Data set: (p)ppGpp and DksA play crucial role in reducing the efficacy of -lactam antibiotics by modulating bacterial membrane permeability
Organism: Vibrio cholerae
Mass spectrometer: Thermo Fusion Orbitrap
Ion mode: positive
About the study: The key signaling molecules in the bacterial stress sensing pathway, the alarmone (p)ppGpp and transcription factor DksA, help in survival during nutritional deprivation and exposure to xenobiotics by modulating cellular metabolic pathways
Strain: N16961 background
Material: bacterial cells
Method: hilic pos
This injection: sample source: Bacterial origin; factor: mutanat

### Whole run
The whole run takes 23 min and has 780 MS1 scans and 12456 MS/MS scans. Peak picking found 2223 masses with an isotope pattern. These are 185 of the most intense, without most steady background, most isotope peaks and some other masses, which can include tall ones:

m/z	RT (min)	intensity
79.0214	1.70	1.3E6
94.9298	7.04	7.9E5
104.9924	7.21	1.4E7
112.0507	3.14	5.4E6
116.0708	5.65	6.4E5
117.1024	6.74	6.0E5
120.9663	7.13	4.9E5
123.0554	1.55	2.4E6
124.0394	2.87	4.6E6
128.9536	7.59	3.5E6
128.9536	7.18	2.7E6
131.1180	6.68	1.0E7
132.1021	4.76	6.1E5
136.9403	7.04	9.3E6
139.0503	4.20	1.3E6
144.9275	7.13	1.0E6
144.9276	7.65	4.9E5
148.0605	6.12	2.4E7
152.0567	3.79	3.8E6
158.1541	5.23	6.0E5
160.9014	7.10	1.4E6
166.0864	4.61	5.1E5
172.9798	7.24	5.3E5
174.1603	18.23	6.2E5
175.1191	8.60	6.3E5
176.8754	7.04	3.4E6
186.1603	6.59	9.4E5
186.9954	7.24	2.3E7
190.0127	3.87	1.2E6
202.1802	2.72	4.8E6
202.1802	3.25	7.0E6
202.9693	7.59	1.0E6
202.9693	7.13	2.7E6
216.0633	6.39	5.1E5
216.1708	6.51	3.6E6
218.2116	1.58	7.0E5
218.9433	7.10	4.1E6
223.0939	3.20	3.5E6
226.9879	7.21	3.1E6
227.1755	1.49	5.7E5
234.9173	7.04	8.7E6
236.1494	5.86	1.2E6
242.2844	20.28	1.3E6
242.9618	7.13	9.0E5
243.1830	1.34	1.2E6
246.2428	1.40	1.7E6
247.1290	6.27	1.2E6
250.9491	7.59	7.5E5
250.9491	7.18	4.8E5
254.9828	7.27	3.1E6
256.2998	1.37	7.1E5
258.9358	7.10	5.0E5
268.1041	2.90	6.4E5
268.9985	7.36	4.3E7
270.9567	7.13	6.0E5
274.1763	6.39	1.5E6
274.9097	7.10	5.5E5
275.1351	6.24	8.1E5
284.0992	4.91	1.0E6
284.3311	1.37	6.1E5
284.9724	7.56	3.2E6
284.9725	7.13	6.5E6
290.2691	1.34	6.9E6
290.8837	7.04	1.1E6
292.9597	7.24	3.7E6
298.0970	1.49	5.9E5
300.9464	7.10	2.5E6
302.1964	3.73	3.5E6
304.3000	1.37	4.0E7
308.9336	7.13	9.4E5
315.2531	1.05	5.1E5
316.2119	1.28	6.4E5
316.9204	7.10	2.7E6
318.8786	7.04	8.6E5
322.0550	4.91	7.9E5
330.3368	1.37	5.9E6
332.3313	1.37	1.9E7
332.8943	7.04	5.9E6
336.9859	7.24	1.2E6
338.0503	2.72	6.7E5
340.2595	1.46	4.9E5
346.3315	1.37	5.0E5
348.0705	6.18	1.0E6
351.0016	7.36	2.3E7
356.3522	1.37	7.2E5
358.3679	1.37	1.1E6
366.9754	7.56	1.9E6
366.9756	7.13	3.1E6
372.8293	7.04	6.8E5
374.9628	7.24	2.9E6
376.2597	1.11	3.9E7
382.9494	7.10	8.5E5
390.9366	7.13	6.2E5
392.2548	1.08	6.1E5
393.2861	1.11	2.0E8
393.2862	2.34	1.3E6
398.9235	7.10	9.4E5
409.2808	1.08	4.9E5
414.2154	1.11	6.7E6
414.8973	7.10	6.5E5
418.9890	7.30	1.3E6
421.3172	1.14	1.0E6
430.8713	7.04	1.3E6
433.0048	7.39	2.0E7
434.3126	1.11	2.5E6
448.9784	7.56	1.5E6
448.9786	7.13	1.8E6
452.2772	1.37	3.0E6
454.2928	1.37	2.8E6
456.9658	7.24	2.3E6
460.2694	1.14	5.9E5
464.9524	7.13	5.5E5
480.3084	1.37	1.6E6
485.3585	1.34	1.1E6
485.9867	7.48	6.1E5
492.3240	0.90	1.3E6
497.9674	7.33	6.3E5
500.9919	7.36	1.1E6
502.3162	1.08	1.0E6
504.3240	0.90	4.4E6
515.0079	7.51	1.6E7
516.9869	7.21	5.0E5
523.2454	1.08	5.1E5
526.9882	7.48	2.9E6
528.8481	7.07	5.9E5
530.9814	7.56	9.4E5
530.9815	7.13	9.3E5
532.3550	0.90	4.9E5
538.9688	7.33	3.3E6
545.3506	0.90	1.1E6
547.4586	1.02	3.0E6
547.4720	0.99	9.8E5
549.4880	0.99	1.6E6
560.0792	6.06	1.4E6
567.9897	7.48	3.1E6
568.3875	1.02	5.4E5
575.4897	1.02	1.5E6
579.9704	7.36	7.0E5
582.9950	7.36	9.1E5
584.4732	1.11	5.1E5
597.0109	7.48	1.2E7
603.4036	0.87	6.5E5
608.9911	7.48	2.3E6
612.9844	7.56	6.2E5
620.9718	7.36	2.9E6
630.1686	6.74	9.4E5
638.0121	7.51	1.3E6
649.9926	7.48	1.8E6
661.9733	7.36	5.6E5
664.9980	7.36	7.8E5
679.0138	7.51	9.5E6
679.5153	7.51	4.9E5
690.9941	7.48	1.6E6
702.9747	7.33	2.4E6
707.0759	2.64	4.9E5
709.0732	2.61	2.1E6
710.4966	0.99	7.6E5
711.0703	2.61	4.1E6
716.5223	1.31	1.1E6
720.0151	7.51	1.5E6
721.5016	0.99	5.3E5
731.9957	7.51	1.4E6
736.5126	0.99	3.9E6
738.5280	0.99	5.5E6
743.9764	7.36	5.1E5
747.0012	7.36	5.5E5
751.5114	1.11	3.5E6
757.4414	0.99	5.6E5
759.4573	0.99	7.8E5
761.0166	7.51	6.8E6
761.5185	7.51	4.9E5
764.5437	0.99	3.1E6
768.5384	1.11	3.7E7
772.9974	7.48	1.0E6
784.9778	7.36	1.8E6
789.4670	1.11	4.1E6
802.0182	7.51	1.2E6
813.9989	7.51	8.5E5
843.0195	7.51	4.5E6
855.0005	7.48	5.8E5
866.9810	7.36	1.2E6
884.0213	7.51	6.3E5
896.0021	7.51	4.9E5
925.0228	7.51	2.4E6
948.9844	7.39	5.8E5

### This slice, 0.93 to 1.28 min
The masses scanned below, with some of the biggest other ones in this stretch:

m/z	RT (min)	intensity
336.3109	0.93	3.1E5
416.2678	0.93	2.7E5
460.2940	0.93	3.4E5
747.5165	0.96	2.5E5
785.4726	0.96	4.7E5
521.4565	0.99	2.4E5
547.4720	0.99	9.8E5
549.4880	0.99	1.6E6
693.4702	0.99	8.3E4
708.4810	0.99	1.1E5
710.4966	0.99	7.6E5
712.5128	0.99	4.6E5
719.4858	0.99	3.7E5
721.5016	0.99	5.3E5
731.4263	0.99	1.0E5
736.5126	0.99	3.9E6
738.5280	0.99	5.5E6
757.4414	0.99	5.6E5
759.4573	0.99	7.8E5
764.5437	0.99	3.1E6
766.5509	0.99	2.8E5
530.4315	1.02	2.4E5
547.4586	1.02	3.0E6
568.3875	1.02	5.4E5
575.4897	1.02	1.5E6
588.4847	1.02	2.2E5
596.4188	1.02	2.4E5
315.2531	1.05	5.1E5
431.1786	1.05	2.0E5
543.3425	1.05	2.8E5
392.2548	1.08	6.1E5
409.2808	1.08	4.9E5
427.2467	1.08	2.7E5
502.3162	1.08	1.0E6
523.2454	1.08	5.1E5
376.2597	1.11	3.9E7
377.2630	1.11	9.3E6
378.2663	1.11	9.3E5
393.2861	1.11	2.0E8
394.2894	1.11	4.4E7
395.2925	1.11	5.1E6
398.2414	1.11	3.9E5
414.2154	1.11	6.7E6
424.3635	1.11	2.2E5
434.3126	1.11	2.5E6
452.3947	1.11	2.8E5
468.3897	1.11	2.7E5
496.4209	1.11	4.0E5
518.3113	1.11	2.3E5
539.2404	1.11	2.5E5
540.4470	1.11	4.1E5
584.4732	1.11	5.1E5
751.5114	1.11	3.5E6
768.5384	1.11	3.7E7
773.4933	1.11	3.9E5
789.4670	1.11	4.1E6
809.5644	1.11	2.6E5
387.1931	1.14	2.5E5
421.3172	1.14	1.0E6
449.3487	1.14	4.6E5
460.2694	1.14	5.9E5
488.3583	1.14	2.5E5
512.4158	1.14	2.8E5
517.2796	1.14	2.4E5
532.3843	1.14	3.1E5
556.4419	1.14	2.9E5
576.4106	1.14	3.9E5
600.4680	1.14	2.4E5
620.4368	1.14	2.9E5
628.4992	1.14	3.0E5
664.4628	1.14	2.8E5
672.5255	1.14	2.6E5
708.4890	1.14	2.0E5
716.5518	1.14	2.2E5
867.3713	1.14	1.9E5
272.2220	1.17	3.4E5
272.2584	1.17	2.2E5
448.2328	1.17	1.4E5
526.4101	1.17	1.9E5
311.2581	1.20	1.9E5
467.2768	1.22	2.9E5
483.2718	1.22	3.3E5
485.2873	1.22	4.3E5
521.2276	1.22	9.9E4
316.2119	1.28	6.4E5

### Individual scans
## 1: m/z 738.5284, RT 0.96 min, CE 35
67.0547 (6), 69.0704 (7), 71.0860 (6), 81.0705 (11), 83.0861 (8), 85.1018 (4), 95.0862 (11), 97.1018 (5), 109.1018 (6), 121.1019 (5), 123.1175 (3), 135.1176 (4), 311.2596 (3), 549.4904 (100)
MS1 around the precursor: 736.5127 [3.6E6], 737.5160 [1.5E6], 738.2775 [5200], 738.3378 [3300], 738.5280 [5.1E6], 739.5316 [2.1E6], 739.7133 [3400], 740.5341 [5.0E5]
[M+NH4]+ of PG 32:1, C38H73O10P (rule-based lipid annotation).
Annotated peaks:
  67.0547 = C5H7+
  69.0704 = C5H9+
  71.0860 = C5H11+
  81.0705 = C6H9+
  83.0861 = C6H11+
  85.1018 = C6H13+
  95.0862 = C7H11+
  97.1018 = C7H13+
  109.1018 = C8H13+
  121.1019 = C9H13+
  549.4904 = C35H65O4+

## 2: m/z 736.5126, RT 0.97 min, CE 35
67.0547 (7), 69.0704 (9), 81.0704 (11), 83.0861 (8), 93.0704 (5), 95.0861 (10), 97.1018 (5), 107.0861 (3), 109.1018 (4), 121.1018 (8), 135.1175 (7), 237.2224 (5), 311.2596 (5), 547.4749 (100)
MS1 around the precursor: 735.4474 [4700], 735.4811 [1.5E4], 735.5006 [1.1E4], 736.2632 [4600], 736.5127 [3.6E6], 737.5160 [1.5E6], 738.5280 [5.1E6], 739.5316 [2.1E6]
PG 32:2, C38H71O10P, [M+NH4]+; phosphatidylglycerol (or its isomer BMP) by its class-specific fragments.
Annotated peaks:
  67.0547 = C5H7+
  69.0704 = C5H9+
  81.0704 = C6H9+
  83.0861 = C6H11+
  93.0704 = C7H9+
  95.0861 = C7H11+
  97.1018 = C7H13+
  109.1018 = C8H13+
  121.1018 = C9H13+
  135.1175 = C10H15+
  237.2224 = C16H29O+
  311.2596 = C19H35O3+
  547.4749 = C35H63O4+

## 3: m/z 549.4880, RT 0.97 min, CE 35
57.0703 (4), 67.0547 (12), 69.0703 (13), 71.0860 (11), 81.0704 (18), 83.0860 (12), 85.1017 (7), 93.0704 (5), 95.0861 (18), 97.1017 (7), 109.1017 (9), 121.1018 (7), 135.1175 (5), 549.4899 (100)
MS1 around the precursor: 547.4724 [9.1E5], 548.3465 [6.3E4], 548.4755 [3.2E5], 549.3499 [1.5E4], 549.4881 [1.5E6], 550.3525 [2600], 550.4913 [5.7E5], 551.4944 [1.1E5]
The ion is C35H65O4+. Likely class: Glycerolipids.
Annotated peaks:
  57.0703 = C4H9+
  67.0547 = C5H7+
  69.0703 = C5H9+
  71.0860 = C5H11+
  81.0704 = C6H9+
  83.0860 = C6H11+
  85.1017 = C6H13+
  93.0704 = C7H9+
  95.0861 = C7H11+
  97.1017 = C7H13+
  109.1017 = C8H13+
  121.1018 = C9H13+
  135.1175 = C10H15+
  549.4899 = C35H65O4+ precursor

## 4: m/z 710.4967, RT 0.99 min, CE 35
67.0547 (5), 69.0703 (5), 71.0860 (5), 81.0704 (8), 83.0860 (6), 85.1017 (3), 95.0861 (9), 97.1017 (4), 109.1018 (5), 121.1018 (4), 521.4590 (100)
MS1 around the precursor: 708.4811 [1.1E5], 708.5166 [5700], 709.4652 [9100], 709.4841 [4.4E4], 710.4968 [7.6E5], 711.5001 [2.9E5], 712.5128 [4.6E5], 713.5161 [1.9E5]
Fragments are those of a phosphatidylglycerol (or its isomer BMP). Mass fits PG 30:1, C36H69O10P, as [M+NH4]+. Only the total of carbons and double bonds is known.
Annotated peaks:
  67.0547 = C5H7+
  69.0703 = C5H9+
  71.0860 = C5H11+
  81.0704 = C6H9+
  83.0860 = C6H11+
  95.0861 = C7H11+
  109.1018 = C8H13+
  121.1018 = C9H13+
  521.4590 = C33H61O4+

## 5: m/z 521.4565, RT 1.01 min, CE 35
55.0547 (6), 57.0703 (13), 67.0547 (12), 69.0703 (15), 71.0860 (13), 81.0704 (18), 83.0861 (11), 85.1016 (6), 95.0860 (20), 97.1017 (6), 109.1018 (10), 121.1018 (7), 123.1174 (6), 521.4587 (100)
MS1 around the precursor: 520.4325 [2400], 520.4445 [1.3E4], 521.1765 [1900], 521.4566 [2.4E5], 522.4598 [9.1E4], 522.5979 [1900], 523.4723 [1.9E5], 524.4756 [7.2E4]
The ion is C33H61O4+. Likely class: Glycerolipids.
Annotated peaks:
  55.0547 = C4H7+
  57.0703 = C4H9+
  67.0547 = C5H7+
  69.0703 = C5H9+
  71.0860 = C5H11+
  81.0704 = C6H9+
  83.0861 = C6H11+
  85.1016 = C6H13+
  95.0860 = C7H11+
  97.1017 = C7H13+
  109.1018 = C8H13+
  121.1018 = C9H13+
  123.1174 = C9H15+
  521.4587 = C33H61O4+ precursor

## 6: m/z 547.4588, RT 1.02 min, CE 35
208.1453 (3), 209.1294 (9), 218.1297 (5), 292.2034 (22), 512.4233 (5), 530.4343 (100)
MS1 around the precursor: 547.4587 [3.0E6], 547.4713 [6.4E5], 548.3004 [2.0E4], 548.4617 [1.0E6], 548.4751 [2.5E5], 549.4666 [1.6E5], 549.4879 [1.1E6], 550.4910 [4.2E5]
Ion formula probably C32H59N4O3+.
Annotated peaks:
  209.1294 = C11H17N2O2+
  218.1297 = C12H16N3O+
  292.2034 = C16H26N3O2+
  512.4233 = C32H54N3O2+ (loss of H2O + NH3)
  530.4343 = C32H56N3O3+ (loss of NH3)

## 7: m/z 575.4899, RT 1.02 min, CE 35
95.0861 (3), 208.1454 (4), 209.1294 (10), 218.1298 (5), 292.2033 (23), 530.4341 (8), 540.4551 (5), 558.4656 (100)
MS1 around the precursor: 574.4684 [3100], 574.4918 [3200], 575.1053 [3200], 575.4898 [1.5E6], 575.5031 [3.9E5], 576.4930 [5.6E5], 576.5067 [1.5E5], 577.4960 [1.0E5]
Ion formula probably C34H63N4O3+.
Annotated peaks:
  209.1294 = C11H17N2O2+
  218.1298 = C12H16N3O+
  292.2033 = C16H26N3O2+
  530.4341 = C32H56N3O3+ (loss of C2H7N)
  540.4551 = C34H58N3O2+ (loss of H2O + NH3)
  558.4656 = C34H60N3O3+ (loss of NH3)

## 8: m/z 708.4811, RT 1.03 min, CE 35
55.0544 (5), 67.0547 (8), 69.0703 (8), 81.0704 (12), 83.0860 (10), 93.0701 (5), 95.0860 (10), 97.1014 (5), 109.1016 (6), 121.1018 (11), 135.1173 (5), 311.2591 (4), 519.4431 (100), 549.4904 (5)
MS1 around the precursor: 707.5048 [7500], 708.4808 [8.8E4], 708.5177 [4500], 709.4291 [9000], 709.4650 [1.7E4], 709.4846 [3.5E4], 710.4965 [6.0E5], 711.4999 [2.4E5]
PG 30:2, C36H67O10P, [M+NH4]+; phosphatidylglycerol (or its isomer BMP) by its class-specific fragments. Only the total of carbons and double bonds is known.
Annotated peaks:
  55.0544 = C4H7+
  67.0547 = C5H7+
  69.0703 = C5H9+
  81.0704 = C6H9+
  83.0860 = C6H11+
  93.0701 = C7H9+
  95.0860 = C7H11+
  97.1014 = C7H13+
  109.1016 = C8H13+
  121.1018 = C9H13+
  135.1173 = C10H15+
  519.4431 = C33H59O4+
  549.4904 = C35H65O4+

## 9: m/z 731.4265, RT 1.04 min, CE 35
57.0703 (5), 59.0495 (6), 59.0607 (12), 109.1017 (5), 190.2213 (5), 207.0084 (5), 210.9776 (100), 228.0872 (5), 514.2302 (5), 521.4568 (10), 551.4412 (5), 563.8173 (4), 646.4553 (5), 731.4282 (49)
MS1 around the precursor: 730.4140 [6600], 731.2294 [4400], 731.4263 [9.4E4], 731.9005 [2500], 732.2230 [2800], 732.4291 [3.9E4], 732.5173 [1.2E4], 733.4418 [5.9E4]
Comes out with scan 4, and together they fit one molecule, C36H69O10P, as [M+NH4]+ there and [M+K]+ here. That would make the ion C36H69KO10P+.
Annotated peaks:
  57.0703 = C4H9+
  59.0495 = C3H7O+
  109.1017 = C8H13+
  210.9776 = C3H9KO6P+
  731.4282 = C36H69KO10P+ precursor

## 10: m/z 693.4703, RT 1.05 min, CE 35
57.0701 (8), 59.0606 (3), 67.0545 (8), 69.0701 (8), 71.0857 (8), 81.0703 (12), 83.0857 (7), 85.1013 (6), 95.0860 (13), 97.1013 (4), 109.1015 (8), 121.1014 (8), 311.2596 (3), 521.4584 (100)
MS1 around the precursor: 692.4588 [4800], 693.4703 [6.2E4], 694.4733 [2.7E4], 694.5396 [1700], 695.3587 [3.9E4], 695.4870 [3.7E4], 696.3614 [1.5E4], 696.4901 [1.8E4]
Comes out with scan 4, and together they fit one molecule, C36H69O10P, as [M+NH4]+ there and [M+H]+ here. The ion is then C36H70O10P+.
Annotated peaks:
  57.0701 = C4H9+
  67.0545 = C5H7+
  69.0701 = C5H9+
  71.0857 = C5H11+
  81.0703 = C6H9+
  83.0857 = C6H11+
  85.1013 = C6H13+
  95.0860 = C7H11+
  109.1015 = C8H13+
  121.1014 = C9H13+
  521.4584 = C33H61O4+

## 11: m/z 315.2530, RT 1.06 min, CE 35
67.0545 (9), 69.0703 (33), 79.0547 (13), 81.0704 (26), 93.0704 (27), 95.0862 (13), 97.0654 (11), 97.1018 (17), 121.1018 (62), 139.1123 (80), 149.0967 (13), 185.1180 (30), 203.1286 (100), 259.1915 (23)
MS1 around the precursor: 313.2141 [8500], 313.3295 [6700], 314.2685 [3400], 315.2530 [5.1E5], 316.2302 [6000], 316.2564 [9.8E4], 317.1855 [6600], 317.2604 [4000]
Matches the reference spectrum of Dibutyl sebacate. Formula C18H34O4, ion [M+H]+, structure CCCCOC(=O)CCCCCCCCC(=O)OCCCC. Compound class: Lipids and lipid-like molecules > Fatty Acyls.
Annotated peaks:
  67.0545 = C5H7+
  69.0703 = C5H9+
  79.0547 = C6H7+
  81.0704 = C6H9+
  93.0704 = C7H9+
  95.0862 = C7H11+
  97.0654 = C6H9O+
  97.1018 = C7H13+
  121.1018 = C9H13+
  139.1123 = C9H15O+
  149.0967 = C10H13O+
  185.1180 = C10H17O3+
  203.1286 = C10H19O4+
  259.1915 = C14H27O4+ (*OC(=O)CCCCCCCCC(=O)OCCCC)

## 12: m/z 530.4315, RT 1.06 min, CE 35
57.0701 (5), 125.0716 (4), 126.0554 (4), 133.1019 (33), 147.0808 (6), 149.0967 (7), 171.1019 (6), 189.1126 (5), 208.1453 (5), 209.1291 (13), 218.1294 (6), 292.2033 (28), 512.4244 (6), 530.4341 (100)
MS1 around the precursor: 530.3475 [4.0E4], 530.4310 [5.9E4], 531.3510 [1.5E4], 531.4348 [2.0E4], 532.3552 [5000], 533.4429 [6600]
Comes out with scan 6, and the two masses fit one molecule, C32H55N3O3, as [M+NH4]+ there and [M+H]+ here. So this ion is probably C32H56N3O3+.
Annotated peaks:
  57.0701 = C4H9+
  125.0716 = C6H9N2O+
  126.0554 = C6H8NO2+
  133.1019 = C10H13+
  147.0808 = C10H11O+
  149.0967 = C10H13O+
  171.1019 = C9H15O3+
  208.1453 = C11H18N3O+
  209.1291 = C11H17N2O2+
  218.1294 = C12H16N3O+
  292.2033 = C16H26N3O2+
  512.4244 = C32H54N3O2+ (loss of H2O)
  530.4341 = C32H56N3O3+ precursor

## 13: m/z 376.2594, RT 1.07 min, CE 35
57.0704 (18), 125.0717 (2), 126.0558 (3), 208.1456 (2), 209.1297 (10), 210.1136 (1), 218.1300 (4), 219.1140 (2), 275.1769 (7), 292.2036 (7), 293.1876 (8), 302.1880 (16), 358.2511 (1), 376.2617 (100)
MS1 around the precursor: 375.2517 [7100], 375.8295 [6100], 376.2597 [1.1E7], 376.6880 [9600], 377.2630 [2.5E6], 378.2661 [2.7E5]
The ion is C21H34N3O3+. Likely class: Benzene and substituted derivatives.
Annotated peaks:
  57.0704 = C4H9+
  125.0717 = C6H9N2O+
  126.0558 = C6H8NO2+
  208.1456 = C11H18N3O+
  209.1297 = C11H17N2O2+
  210.1136 = C11H16NO3+
  218.1300 = C12H16N3O+
  219.1140 = C12H15N2O2+
  275.1769 = C16H23N2O2+
  292.2036 = C16H26N3O2+ (loss of C5H8O)
  293.1876 = C16H25N2O3+ (loss of C5H9N)
  302.1880 = C17H24N3O2+ (loss of C4H10O)
  358.2511 = C21H32N3O2+ (loss of H2O)
  376.2617 = C21H34N3O3+ precursor

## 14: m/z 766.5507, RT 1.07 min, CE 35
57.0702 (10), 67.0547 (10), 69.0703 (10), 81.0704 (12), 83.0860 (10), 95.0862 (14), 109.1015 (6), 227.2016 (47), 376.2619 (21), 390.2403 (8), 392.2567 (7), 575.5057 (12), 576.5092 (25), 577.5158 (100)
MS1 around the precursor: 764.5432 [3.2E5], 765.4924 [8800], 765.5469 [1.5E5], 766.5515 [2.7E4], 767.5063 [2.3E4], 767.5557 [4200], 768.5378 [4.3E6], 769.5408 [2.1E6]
Ion formula probably C40H79NO10P+. What was isolated is the M+2 isotope of that ion.

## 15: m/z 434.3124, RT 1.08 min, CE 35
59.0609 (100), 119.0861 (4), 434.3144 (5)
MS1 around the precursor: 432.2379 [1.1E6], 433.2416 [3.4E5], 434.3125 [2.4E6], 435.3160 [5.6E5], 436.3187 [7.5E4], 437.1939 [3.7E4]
The ion is C23H40N5O3+. Another ion of the same compound would help confirm this.
Annotated peaks:
  59.0609 = C2H7N2+
  434.3144 = C23H40N5O3+ precursor

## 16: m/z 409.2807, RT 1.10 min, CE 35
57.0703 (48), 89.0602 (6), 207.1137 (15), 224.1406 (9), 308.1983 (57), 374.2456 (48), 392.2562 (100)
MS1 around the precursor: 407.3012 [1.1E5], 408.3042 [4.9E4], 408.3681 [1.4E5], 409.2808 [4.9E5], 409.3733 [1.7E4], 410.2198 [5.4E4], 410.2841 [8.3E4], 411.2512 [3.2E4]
Ion formula probably C21H37N4O4+.
Annotated peaks:
  57.0703 = C4H9+
  207.1137 = C11H15N2O2+
  224.1406 = C11H18N3O2+
  308.1983 = C16H26N3O3+
  374.2456 = C21H32N3O3+ (loss of H2O + NH3)
  392.2562 = C21H34N3O4+ (loss of NH3)

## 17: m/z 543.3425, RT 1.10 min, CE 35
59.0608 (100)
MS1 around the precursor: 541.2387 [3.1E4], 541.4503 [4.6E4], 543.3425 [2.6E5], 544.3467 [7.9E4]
The ion is C31H47N2O6+. Another ion of the same compound would help confirm this.
Annotated peaks:
  59.0608 = C2H7N2+

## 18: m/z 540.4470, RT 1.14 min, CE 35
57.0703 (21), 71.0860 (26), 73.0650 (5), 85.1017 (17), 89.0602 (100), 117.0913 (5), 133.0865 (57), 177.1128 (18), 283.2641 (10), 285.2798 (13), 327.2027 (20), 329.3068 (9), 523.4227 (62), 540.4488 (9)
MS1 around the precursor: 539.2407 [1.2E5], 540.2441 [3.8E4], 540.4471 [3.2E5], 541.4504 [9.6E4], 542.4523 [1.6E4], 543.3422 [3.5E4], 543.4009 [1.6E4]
Ion C28H62NO8+, likely [M+NH4]+ of C28H58O8; structure open. Likely class: Organooxygen compounds.
Possible structures for C28H58O8 [M+NH4]+ (probability):
  0.52 CCCCCCCCCCCCCCOCCOCCOCCOCCOCCOCCOCCO
  0.48 not listed
Annotated peaks:
  57.0703 = C4H9+
  71.0860 = C5H11+
  73.0650 = C4H9O+
  85.1017 = C6H13+
  117.0913 = C6H13O2+
  283.2641 = C18H35O2+
  285.2798 = C18H37O2+
  327.2027 = C14H31O8+
  523.4227 = C28H59O8+ (loss of NH3)
  540.4488 = C28H62NO8+ precursor

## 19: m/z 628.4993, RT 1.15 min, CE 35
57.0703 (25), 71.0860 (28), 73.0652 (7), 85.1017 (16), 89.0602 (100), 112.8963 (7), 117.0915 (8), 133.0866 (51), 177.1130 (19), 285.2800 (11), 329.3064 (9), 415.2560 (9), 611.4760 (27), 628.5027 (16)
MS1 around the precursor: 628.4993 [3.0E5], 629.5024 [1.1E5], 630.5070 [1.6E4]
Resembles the [M+NH4]+ spectrum of Polidocanol (CCCCCCCCCCCCOCCOCCOCCOCCOCCOCCOCCOCCOCCO, m/z 600.4681); the precursor differs by +C2H4. (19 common, 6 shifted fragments) Formula C32H66O10, [M+NH4]+. Probably C2H4 more (chain two carbons longer, or two methyls); the site is not known.
Annotated peaks:
  57.0703 = C4H9+
  71.0860 = C5H11+
  73.0652 = C4H9O+
  85.1017 = C6H13+
  89.0602 = C4H9O2+
  117.0915 = C6H13O2+
  133.0866 = C6H13O3+
  177.1130 = C8H17O4+
  285.2800 = C18H37O2+
  329.3064 = C20H41O3+
  415.2560 = C18H39O10+
  611.4760 = C32H67O10+ (loss of NH3)
  628.5027 = C32H70NO10+ precursor

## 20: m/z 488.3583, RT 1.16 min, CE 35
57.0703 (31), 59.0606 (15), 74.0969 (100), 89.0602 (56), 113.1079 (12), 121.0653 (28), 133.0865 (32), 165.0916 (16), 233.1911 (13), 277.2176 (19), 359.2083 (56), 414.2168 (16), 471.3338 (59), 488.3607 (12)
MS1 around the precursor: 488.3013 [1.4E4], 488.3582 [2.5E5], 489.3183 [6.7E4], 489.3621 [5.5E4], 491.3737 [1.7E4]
The ion is C26H50NO7+. Likely class: Benzene and substituted derivatives.
Annotated peaks:
  57.0703 = C4H9+
  121.0653 = C8H9O+
  165.0916 = C10H13O2+
  233.1911 = C16H25O+
  359.2083 = C18H31O7+
  471.3338 = C26H47O7+ (loss of NH3)
  488.3607 = C26H50NO7+ precursor

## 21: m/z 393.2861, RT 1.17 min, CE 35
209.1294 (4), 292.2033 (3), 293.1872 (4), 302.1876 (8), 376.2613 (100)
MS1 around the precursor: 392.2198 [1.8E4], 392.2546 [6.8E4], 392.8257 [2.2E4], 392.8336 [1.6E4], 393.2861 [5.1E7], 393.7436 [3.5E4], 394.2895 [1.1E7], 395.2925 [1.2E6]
Elutes with scan 13, and the two masses fit one molecule, C21H33N3O3, as [M+H]+ there and [M+NH4]+ here. Tentatively CC(C)(C)C(=O)Nc1cc(NC(=O)C(C)(C)C)cc(NC(=O)C(C)(C)C)c1 (C21H33N3O3, [M+NH4]+). Likely class: Benzene and substituted derivatives.
Possible structures for C21H33N3O3 [M+NH4]+ (probability):
  0.66 CC(C)(C)C(=O)Nc1cc(NC(=O)C(C)(C)C)cc(NC(=O)C(C)(C)C)c1
  0.05 N-[3,5-bis(2-methylbutanoylamino)phenyl]-2-methylbutanamide, CCC(C)C(=O)Nc1cc(NC(=O)C(C)CC)cc(NC(=O)C(C)CC)c1
  0.29 not listed
Annotated peaks:
  293.1872 = C16H25N2O3+
  376.2613 = C21H34N3O3+ (loss of NH3)

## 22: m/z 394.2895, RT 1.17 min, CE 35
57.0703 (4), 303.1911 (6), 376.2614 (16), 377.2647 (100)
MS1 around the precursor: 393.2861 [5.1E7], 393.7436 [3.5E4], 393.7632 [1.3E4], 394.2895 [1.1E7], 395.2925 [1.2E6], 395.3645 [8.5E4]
Ion formula probably C21H37N4O3+. What was isolated is the M+1 isotope of that ion.

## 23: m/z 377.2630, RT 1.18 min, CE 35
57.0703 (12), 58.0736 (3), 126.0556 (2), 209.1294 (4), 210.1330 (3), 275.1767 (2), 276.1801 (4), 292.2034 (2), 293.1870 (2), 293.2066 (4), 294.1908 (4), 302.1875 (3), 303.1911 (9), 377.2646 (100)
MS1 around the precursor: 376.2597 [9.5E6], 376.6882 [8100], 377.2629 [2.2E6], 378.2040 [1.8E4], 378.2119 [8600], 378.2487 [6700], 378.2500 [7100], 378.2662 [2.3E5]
Tentatively CC(C)(C)C(=O)Nc1cc(NC(=O)C(C)(C)C)cc(NC(=O)C(C)(C)C)c1 (C21H33N3O3, [M+H]+). Likely class: Benzene and substituted derivatives. What was isolated is the M+1 isotope of that ion.

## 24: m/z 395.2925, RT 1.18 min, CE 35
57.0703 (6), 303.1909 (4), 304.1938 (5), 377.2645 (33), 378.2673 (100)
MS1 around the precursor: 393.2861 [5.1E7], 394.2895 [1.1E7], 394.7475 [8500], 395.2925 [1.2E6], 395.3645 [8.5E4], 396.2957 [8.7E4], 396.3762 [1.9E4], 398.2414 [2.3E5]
Ion formula probably C21H37N4O3+. What was isolated is the M+2 isotope of that ion.

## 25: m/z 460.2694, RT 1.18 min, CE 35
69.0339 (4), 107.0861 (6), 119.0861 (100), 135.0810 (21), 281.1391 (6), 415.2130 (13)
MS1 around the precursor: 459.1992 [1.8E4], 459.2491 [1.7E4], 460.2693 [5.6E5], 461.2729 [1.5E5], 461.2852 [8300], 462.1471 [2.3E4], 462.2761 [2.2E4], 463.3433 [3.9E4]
Formula only (level 4): ion C26H38NO6+; adduct uncertain.
Annotated peaks:
  69.0339 = C4H5O+
  107.0861 = C8H11+
  119.0861 = C9H11+
  135.0810 = C9H11O+
  281.1391 = C15H21O5+
  415.2130 = C24H31O6+ (loss of C2H7N)

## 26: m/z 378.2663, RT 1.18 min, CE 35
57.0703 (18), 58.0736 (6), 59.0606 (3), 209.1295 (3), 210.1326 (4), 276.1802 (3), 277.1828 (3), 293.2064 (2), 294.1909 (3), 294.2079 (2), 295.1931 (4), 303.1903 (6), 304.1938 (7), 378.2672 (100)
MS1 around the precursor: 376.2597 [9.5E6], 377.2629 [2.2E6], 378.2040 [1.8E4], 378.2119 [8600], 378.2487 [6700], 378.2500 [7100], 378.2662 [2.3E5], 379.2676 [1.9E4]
Tentatively CC(C)(C)C(=O)Nc1cc(NC(=O)C(C)(C)C)cc(NC(=O)C(C)(C)C)c1 (C21H33N3O3, [M+H]+). What was isolated is the M+2 isotope of that ion.

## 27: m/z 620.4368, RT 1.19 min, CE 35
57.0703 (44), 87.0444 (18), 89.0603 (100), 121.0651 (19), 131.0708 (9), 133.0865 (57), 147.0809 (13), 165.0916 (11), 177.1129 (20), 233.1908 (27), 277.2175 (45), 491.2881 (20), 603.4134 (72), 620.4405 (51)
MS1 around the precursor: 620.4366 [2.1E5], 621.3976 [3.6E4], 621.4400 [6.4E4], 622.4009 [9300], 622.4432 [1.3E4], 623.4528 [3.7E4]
Level 3: related to the [M+NH4]+ ion of Nonoxynol-9, CCCCCCCCCc1ccc(OCCOCCOCCOCCOCCOCCOCCOCCOCCO)cc1, with -CH2 (-14.0157 Da). (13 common, 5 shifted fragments) That gives C32H58O10 ([M+NH4]+). Suggests one CH2 fewer (demethylated form or lower homolog). The formula is firmer than the structure.
Annotated peaks:
  57.0703 = C4H9+
  87.0444 = C4H7O2+
  89.0603 = C4H9O2+
  121.0651 = C8H9O+
  131.0708 = C6H11O3+
  133.0865 = C6H13O3+
  147.0809 = C10H11O+
  165.0916 = C10H13O2+
  177.1129 = C8H17O4+
  233.1908 = C16H25O+
  277.2175 = C18H29O2+
  491.2881 = C24H43O10+
  603.4134 = C32H59O10+ (loss of NH3)
  620.4405 = C32H62NO10+ precursor

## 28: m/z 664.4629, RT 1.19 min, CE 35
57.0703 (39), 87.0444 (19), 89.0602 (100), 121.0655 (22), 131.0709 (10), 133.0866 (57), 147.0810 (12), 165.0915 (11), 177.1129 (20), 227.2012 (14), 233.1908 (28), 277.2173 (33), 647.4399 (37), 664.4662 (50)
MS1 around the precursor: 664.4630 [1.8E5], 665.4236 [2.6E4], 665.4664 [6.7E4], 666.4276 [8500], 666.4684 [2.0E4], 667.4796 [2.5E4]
Ion C34H66NO11+, likely [M+NH4]+ of C34H62O11; structure open.
Possible structures for C34H62O11 [M+NH4]+ (probability):
  0.48 Oxtoxynol-10, CC(C)(C)CC(C)(C)c1ccc(OCCOCCOCCOCCOCCOCCOCCOCCOCCOCCO)cc1
  0.10 CCCCCCCCc1ccc(OCCOCCOCCOCCOCCOCCOCCOCCOCCOCCO)cc1
  0.42 not listed
Annotated peaks:
  57.0703 = C4H9+
  87.0444 = C4H7O2+
  89.0602 = C4H9O2+
  121.0655 = C8H9O+
  131.0709 = C6H11O3+
  133.0866 = C6H13O3+
  147.0810 = C10H11O+
  165.0915 = C10H13O2+
  177.1129 = C8H17O4+
  227.2012 = C14H27O2+
  233.1908 = C16H25O+
  277.2173 = C18H29O2+
  647.4399 = C34H63O11+ (loss of NH3)
  664.4662 = C34H66NO11+ precursor

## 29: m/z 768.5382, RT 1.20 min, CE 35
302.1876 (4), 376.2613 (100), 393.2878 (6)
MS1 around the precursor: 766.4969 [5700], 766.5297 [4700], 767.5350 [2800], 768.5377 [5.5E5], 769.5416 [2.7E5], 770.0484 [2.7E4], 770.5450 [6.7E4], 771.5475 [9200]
Appears at about the same time as scan 21, and together they fit one molecule, C21H33N3O3, as [M+NH4]+ there and [2M+NH4]+ here. Tentatively CC(C)(C)C(=O)Nc1cc(NC(=O)C(C)(C)C)cc(NC(=O)C(C)(C)C)c1 (C21H33N3O3, [2M+NH4]+). Likely class: Benzene and substituted derivatives. Another ion of the same compound would help confirm this.
Annotated peaks:
  376.2613 = C21H34N3O3+
  393.2878 = C21H37N4O3+

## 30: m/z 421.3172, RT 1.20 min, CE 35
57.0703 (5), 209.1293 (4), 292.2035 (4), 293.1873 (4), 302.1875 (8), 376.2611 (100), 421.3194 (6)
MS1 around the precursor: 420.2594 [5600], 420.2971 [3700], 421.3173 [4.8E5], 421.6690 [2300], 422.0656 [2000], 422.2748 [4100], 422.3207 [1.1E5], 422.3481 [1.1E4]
Neutral losses: C2H7N to 376.2611. Ranked ion formulas (unconfirmed): C23H41N4O3+ 0.81. If right, neutral C23H40N4O3, [M+H]+. Under C23H41N4O3+: assigned ions: 376.2611 C21H34N3O3+, 293.1873 C16H25N2O3+, 209.1293 C11H17N2O2+, 57.0703 C4H9+.

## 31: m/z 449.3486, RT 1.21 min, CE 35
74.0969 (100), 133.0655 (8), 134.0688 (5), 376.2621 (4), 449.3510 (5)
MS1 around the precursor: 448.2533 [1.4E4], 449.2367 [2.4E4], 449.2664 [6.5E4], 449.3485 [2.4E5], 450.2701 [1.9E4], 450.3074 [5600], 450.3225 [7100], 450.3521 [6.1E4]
Ranked ion formulas (unconfirmed): C25H45N4O3+ 0.82. If right, neutral C25H44N4O3, [M+H]+. Under C25H45N4O3+: fragments: 133.0655 C9H9O+, 74.0969 C4H12N+.

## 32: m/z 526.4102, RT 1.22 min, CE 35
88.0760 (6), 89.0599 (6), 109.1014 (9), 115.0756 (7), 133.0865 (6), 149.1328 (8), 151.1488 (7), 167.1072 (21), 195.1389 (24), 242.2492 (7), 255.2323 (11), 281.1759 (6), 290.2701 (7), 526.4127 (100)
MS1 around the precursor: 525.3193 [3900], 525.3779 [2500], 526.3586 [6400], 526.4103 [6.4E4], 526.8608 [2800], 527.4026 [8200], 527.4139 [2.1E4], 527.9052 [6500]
Precursor ion composition C30H56NO6+; no structure assigned.
Annotated peaks:
  88.0760 = C4H10NO+
  109.1014 = C8H13+
  115.0756 = C6H11O2+
  149.1328 = C11H17+
  151.1488 = C11H19+
  167.1072 = C10H15O2+
  195.1389 = C12H19O2+
  242.2492 = C15H32NO+
  255.2323 = C16H31O2+
  281.1759 = C16H25O4+
  290.2701 = C16H36NO3+
  526.4127 = C30H56NO6+ precursor

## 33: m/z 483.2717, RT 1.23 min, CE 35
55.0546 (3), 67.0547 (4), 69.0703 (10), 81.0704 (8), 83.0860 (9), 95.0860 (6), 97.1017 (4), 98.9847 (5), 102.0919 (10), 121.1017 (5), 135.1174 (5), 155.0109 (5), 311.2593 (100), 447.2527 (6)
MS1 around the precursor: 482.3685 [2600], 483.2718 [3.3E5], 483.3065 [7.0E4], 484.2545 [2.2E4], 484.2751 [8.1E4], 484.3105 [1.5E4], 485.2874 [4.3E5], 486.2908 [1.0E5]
Ion C22H44O9P+, likely [M+H]+ of C22H43O9P; structure open. Likely class: Glycerophospholipids.
Annotated peaks:
  67.0547 = C5H7+
  69.0703 = C5H9+
  81.0704 = C6H9+
  83.0860 = C6H11+
  95.0860 = C7H11+
  97.1017 = C7H13+
  98.9847 = H4O4P+
  121.1017 = C9H13+
  135.1174 = C10H15+
  155.0109 = C3H8O5P+
  311.2593 = C19H35O3+
  447.2527 = C22H40O7P+ (loss of 2 H2O)

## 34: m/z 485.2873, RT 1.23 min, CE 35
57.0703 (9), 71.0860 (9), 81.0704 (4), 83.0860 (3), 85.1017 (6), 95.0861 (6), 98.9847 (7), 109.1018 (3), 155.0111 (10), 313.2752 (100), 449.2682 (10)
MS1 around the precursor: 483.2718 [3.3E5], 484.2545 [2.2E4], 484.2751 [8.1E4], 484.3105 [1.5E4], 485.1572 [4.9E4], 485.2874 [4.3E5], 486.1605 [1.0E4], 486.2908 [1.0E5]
[M+H]+ of C22H45O9P. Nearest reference: LPG 16:0; the fit is partial. Belongs to lysophosphatidylglycerol.
Annotated peaks:
  109.1018 = C8H13+
  155.0111 = C3H8O5P+
  313.2752 = C19H37O3+
  449.2682 = C22H42O7P+ (loss of 2 H2O)

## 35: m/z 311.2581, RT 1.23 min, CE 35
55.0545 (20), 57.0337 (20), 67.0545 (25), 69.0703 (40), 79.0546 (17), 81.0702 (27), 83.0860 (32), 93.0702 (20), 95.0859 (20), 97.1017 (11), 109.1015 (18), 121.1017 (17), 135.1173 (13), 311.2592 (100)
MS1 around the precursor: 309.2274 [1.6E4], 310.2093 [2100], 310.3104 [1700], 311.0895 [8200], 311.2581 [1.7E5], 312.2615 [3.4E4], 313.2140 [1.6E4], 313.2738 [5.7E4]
Appears at about the same time as scan 33, whose fragments include this mass, so it may be a piece broken off in the ion source. Going by this scan only: The ion is C19H35O3+. Likely class: Glycerolipids.
Annotated peaks:
  55.0545 = C4H7+
  57.0337 = C3H5O+
  67.0545 = C5H7+
  69.0703 = C5H9+
  79.0546 = C6H7+
  81.0702 = C6H9+
  83.0860 = C6H11+
  93.0702 = C7H9+
  95.0859 = C7H11+
  97.1017 = C7H13+
  109.1015 = C8H13+
  121.1017 = C9H13+
  135.1173 = C10H15+
  311.2592 = C19H35O3+ precursor

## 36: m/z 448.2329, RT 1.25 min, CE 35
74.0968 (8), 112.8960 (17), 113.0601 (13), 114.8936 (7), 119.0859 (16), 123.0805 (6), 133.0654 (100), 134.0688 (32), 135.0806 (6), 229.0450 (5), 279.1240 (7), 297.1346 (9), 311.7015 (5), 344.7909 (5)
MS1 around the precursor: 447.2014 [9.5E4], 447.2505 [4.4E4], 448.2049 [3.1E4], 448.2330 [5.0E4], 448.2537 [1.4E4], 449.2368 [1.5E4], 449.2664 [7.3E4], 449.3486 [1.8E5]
Ion formula probably C24H34NO7+. The spectrum may be mixed.
Annotated peaks:
  113.0601 = C6H9O2+
  119.0859 = C9H11+
  123.0805 = C8H11O+
  133.0654 = C9H9O+
  135.0806 = C9H11O+
  279.1240 = C15H19O5+
  297.1346 = C15H21O6+

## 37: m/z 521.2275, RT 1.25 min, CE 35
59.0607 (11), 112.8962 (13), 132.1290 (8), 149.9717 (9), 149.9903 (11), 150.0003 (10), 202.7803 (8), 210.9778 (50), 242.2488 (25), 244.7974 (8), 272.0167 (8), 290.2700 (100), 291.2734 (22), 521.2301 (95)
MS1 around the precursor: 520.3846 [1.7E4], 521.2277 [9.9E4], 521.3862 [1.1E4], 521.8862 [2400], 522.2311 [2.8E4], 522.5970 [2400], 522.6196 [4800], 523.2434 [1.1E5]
Elutes with scan 33, and the two masses fit one molecule, C22H43O9P, as [M+H]+ there and [M+K]+ here. So this ion is probably C22H43KO9P+.

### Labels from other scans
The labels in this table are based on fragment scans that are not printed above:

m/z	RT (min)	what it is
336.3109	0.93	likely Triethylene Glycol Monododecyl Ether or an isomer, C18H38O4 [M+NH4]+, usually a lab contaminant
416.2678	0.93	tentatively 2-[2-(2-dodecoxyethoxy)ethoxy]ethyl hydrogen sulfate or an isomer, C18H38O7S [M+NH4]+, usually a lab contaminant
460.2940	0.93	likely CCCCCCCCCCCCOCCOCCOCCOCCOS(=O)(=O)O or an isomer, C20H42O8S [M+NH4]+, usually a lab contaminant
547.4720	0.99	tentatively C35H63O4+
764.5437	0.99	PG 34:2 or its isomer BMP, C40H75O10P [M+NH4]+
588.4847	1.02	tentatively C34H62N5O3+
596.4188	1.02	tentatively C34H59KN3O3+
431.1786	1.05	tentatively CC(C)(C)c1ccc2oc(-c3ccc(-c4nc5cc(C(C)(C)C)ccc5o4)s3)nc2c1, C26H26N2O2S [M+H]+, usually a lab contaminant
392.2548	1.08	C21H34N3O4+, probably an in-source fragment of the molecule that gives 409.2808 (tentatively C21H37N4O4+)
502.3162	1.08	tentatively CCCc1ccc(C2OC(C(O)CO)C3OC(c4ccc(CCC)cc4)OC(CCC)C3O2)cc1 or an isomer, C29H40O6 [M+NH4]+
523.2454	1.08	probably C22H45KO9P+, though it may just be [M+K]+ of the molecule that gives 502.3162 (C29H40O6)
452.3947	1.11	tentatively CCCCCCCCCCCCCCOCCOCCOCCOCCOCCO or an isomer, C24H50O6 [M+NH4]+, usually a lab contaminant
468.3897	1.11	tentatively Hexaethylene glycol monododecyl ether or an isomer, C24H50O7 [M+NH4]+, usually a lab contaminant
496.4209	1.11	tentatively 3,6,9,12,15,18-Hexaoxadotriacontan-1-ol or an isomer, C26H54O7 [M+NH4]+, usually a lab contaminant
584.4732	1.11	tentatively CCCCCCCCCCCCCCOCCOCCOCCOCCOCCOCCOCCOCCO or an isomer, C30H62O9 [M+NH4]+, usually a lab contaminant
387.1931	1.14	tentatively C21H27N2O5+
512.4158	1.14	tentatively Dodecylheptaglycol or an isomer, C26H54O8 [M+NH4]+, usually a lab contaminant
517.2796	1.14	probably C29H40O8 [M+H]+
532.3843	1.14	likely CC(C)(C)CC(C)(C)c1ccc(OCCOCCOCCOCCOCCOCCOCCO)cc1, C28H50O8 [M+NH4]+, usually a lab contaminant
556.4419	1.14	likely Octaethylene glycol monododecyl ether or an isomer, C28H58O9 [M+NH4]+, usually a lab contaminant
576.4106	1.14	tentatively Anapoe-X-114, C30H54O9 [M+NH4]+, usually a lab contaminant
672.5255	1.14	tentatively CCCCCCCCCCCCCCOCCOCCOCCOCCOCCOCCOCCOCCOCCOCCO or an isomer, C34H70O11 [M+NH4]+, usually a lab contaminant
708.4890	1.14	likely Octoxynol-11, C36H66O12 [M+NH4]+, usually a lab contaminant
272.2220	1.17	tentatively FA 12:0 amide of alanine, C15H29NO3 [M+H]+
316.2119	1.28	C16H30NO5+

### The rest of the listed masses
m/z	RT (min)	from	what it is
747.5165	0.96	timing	probably [M+H]+ of the molecule that gives 764.5437 (PG 34:2 or its isomer BMP)
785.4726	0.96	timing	probably [M+K]+ of the molecule that gives 764.5437 (PG 34:2 or its isomer BMP)
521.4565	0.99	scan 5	C33H61O4+
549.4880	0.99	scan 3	C35H65O4+
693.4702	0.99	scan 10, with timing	probably [M+H]+ of the molecule that gives 710.4966 (PG 30:1 or its isomer BMP)
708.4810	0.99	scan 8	PG 30:2 or its isomer BMP, C36H67O10P [M+NH4]+
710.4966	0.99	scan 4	PG 30:1 or its isomer BMP, C36H69O10P [M+NH4]+
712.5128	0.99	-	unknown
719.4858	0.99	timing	probably [M+H]+ of the molecule that gives 736.5126 (PG 32:2 or its isomer BMP)
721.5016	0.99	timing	probably [M+H]+ of the molecule that gives 738.5280 (PG 32:1 or its isomer BMP)
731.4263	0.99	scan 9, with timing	probably [M+K]+ of the molecule that gives 710.4966 (PG 30:1 or its isomer BMP)
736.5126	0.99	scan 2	PG 32:2 or its isomer BMP, C38H71O10P [M+NH4]+
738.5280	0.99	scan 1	PG 32:1 or its isomer BMP, C38H73O10P [M+NH4]+
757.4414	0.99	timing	probably [M+K]+ of the molecule that gives 736.5126 (PG 32:2 or its isomer BMP)
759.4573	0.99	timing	probably [M+K]+ of the molecule that gives 738.5280 (PG 32:1 or its isomer BMP)
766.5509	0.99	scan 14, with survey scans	probably an isotope peak of 764.5437
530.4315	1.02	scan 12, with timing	probably [M+H]+ of the molecule that gives 547.4586 (tentatively C32H55N3O3)
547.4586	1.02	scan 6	tentatively C32H59N4O3+, which with 530.4315 and 568.3875 fits [M+NH4]+ of C32H55N3O3
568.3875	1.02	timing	probably [M+K]+ of the molecule that gives 547.4586 (tentatively C32H55N3O3)
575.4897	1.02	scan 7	tentatively C34H63N4O3+
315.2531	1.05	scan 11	putatively Dibutyl sebacate, C18H34O4 [M+H]+, usually a lab contaminant
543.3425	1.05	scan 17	probably C31H47N2O6+
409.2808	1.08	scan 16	tentatively C21H37N4O4+
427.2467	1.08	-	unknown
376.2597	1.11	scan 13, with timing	probably [M+H]+ of the molecule that gives 393.2861 (C21H33N3O3), usually a lab contaminant
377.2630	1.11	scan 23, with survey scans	probably an isotope peak of 376.2597
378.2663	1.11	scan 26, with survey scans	probably an isotope peak of 376.2597
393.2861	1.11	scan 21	tentatively CC(C)(C)C(=O)Nc1cc(NC(=O)C(C)(C)C)cc(NC(=O)C(C)(C)C)c1, C21H33N3O3 [M+NH4]+, usually a lab contaminant
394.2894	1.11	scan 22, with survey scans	probably an isotope peak of 393.2861
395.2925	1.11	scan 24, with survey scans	probably an isotope peak of 393.2861
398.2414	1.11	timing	probably [M+Na]+ of the molecule that gives 393.2861 (C21H33N3O3), usually a lab contaminant
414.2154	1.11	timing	probably [M+K]+ of the molecule that gives 393.2861 (C21H33N3O3), usually a lab contaminant
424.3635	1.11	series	likely an ethoxylated polymer, one of a series 44.026 Da apart in neutral mass
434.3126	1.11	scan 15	probably C23H40N5O3+
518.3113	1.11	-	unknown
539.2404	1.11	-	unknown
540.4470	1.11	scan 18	probably C28H58O8 [M+NH4]+, in a PEG-type series, so probably a contaminant
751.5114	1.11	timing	probably [2M+H]+ of the molecule that gives 393.2861 (C21H33N3O3), usually a lab contaminant
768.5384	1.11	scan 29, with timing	probably [2M+NH4]+ of the molecule that gives 393.2861 (C21H33N3O3), usually a lab contaminant
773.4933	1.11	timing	probably [2M+Na]+ of the molecule that gives 393.2861 (C21H33N3O3), usually a lab contaminant
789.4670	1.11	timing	probably [2M+K]+ of the molecule that gives 393.2861 (C21H33N3O3), usually a lab contaminant
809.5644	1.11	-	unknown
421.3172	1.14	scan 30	unknown
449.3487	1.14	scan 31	unknown
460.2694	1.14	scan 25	C26H38NO6+
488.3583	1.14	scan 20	C26H50NO7+, in a PEG-type series, so probably a contaminant
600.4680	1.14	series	likely an ethoxylated polymer, one of a series 44.026 Da apart in neutral mass
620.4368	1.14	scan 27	probably C32H58O10 [M+NH4]+, in a PEG-type series, so probably a contaminant
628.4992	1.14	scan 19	probably C32H66O10 [M+NH4]+, in a PEG-type series, so probably a contaminant
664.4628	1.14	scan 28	probably C34H62O11 [M+NH4]+, in a PEG-type series, so probably a contaminant
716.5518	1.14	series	likely an ethoxylated polymer, one of a series 44.026 Da apart in neutral mass
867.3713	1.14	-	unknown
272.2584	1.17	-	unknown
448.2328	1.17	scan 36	tentatively C24H34NO7+ (the spectrum may be mixed)
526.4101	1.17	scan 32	C30H56NO6+
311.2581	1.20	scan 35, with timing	C19H35O3+, probably an in-source fragment of the molecule that gives 483.2718 (C22H43O9P)
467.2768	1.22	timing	probably [M+H-H2O]+ of the molecule that gives 485.2873 (tentatively LPG 16:0 or an isomer)
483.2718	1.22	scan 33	probably C22H43O9P [M+H]+
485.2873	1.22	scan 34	tentatively LPG 16:0 or an isomer, C22H45O9P [M+H]+
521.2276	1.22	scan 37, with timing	probably [M+K]+ of the molecule that gives 483.2718 (C22H43O9P)

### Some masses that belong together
- At 0.99 min, 3 masses probably come from one molecule, PG 32:1 or its isomer BMP (C38H73O10P): 738.5280 [M+NH4]+, 721.5016 [M+H]+ and 759.4573 [M+K]+.
- At 0.99 min, 3 masses probably come from one molecule, PG 32:2 or its isomer BMP (C38H71O10P): 736.5126 [M+NH4]+, 719.4858 [M+H]+ and 757.4414 [M+K]+.
- At 0.99 min, 3 masses probably come from one molecule, PG 30:1 or its isomer BMP (C36H69O10P): 710.4966 [M+NH4]+, 693.4702 [M+H]+ and 731.4263 [M+K]+.
- At 0.99 min, 3 masses probably come from one molecule, PG 34:2 or its isomer BMP (C40H75O10P): 764.5437 [M+NH4]+, 747.5165 [M+H]+ and 785.4726 [M+K]+.
- At 1.02 min, 3 masses probably come from one molecule, C32H55N3O3: 547.4586 [M+NH4]+, 530.4315 [M+H]+ and 568.3875 [M+K]+.
- At 1.11 min, 8 masses probably come from one molecule, tentatively CC(C)(C)C(=O)Nc1cc(NC(=O)C(C)(C)C)cc(NC(=O)C(C)(C)C)c1 (C21H33N3O3), usually a lab contaminant: 393.2861 [M+NH4]+, 376.2597 [M+H]+, 398.2414 [M+Na]+, 414.2154 [M+K]+, 751.5114 [2M+H]+, 773.4933 [2M+Na]+, 768.5384 [2M+NH4]+ and 789.4670 [2M+K]+.
- At 1.22 min, 2 masses probably come from one molecule, tentatively LPG 16:0 or an isomer (C22H45O9P): 485.2873 [M+H]+ and 467.2768 [M+H-H2O]+.
- At 1.22 min, 3 masses probably come from one molecule, C22H43O9P: 483.2718 [M+H]+, 521.2276 [M+K]+ and 311.2581 fragment.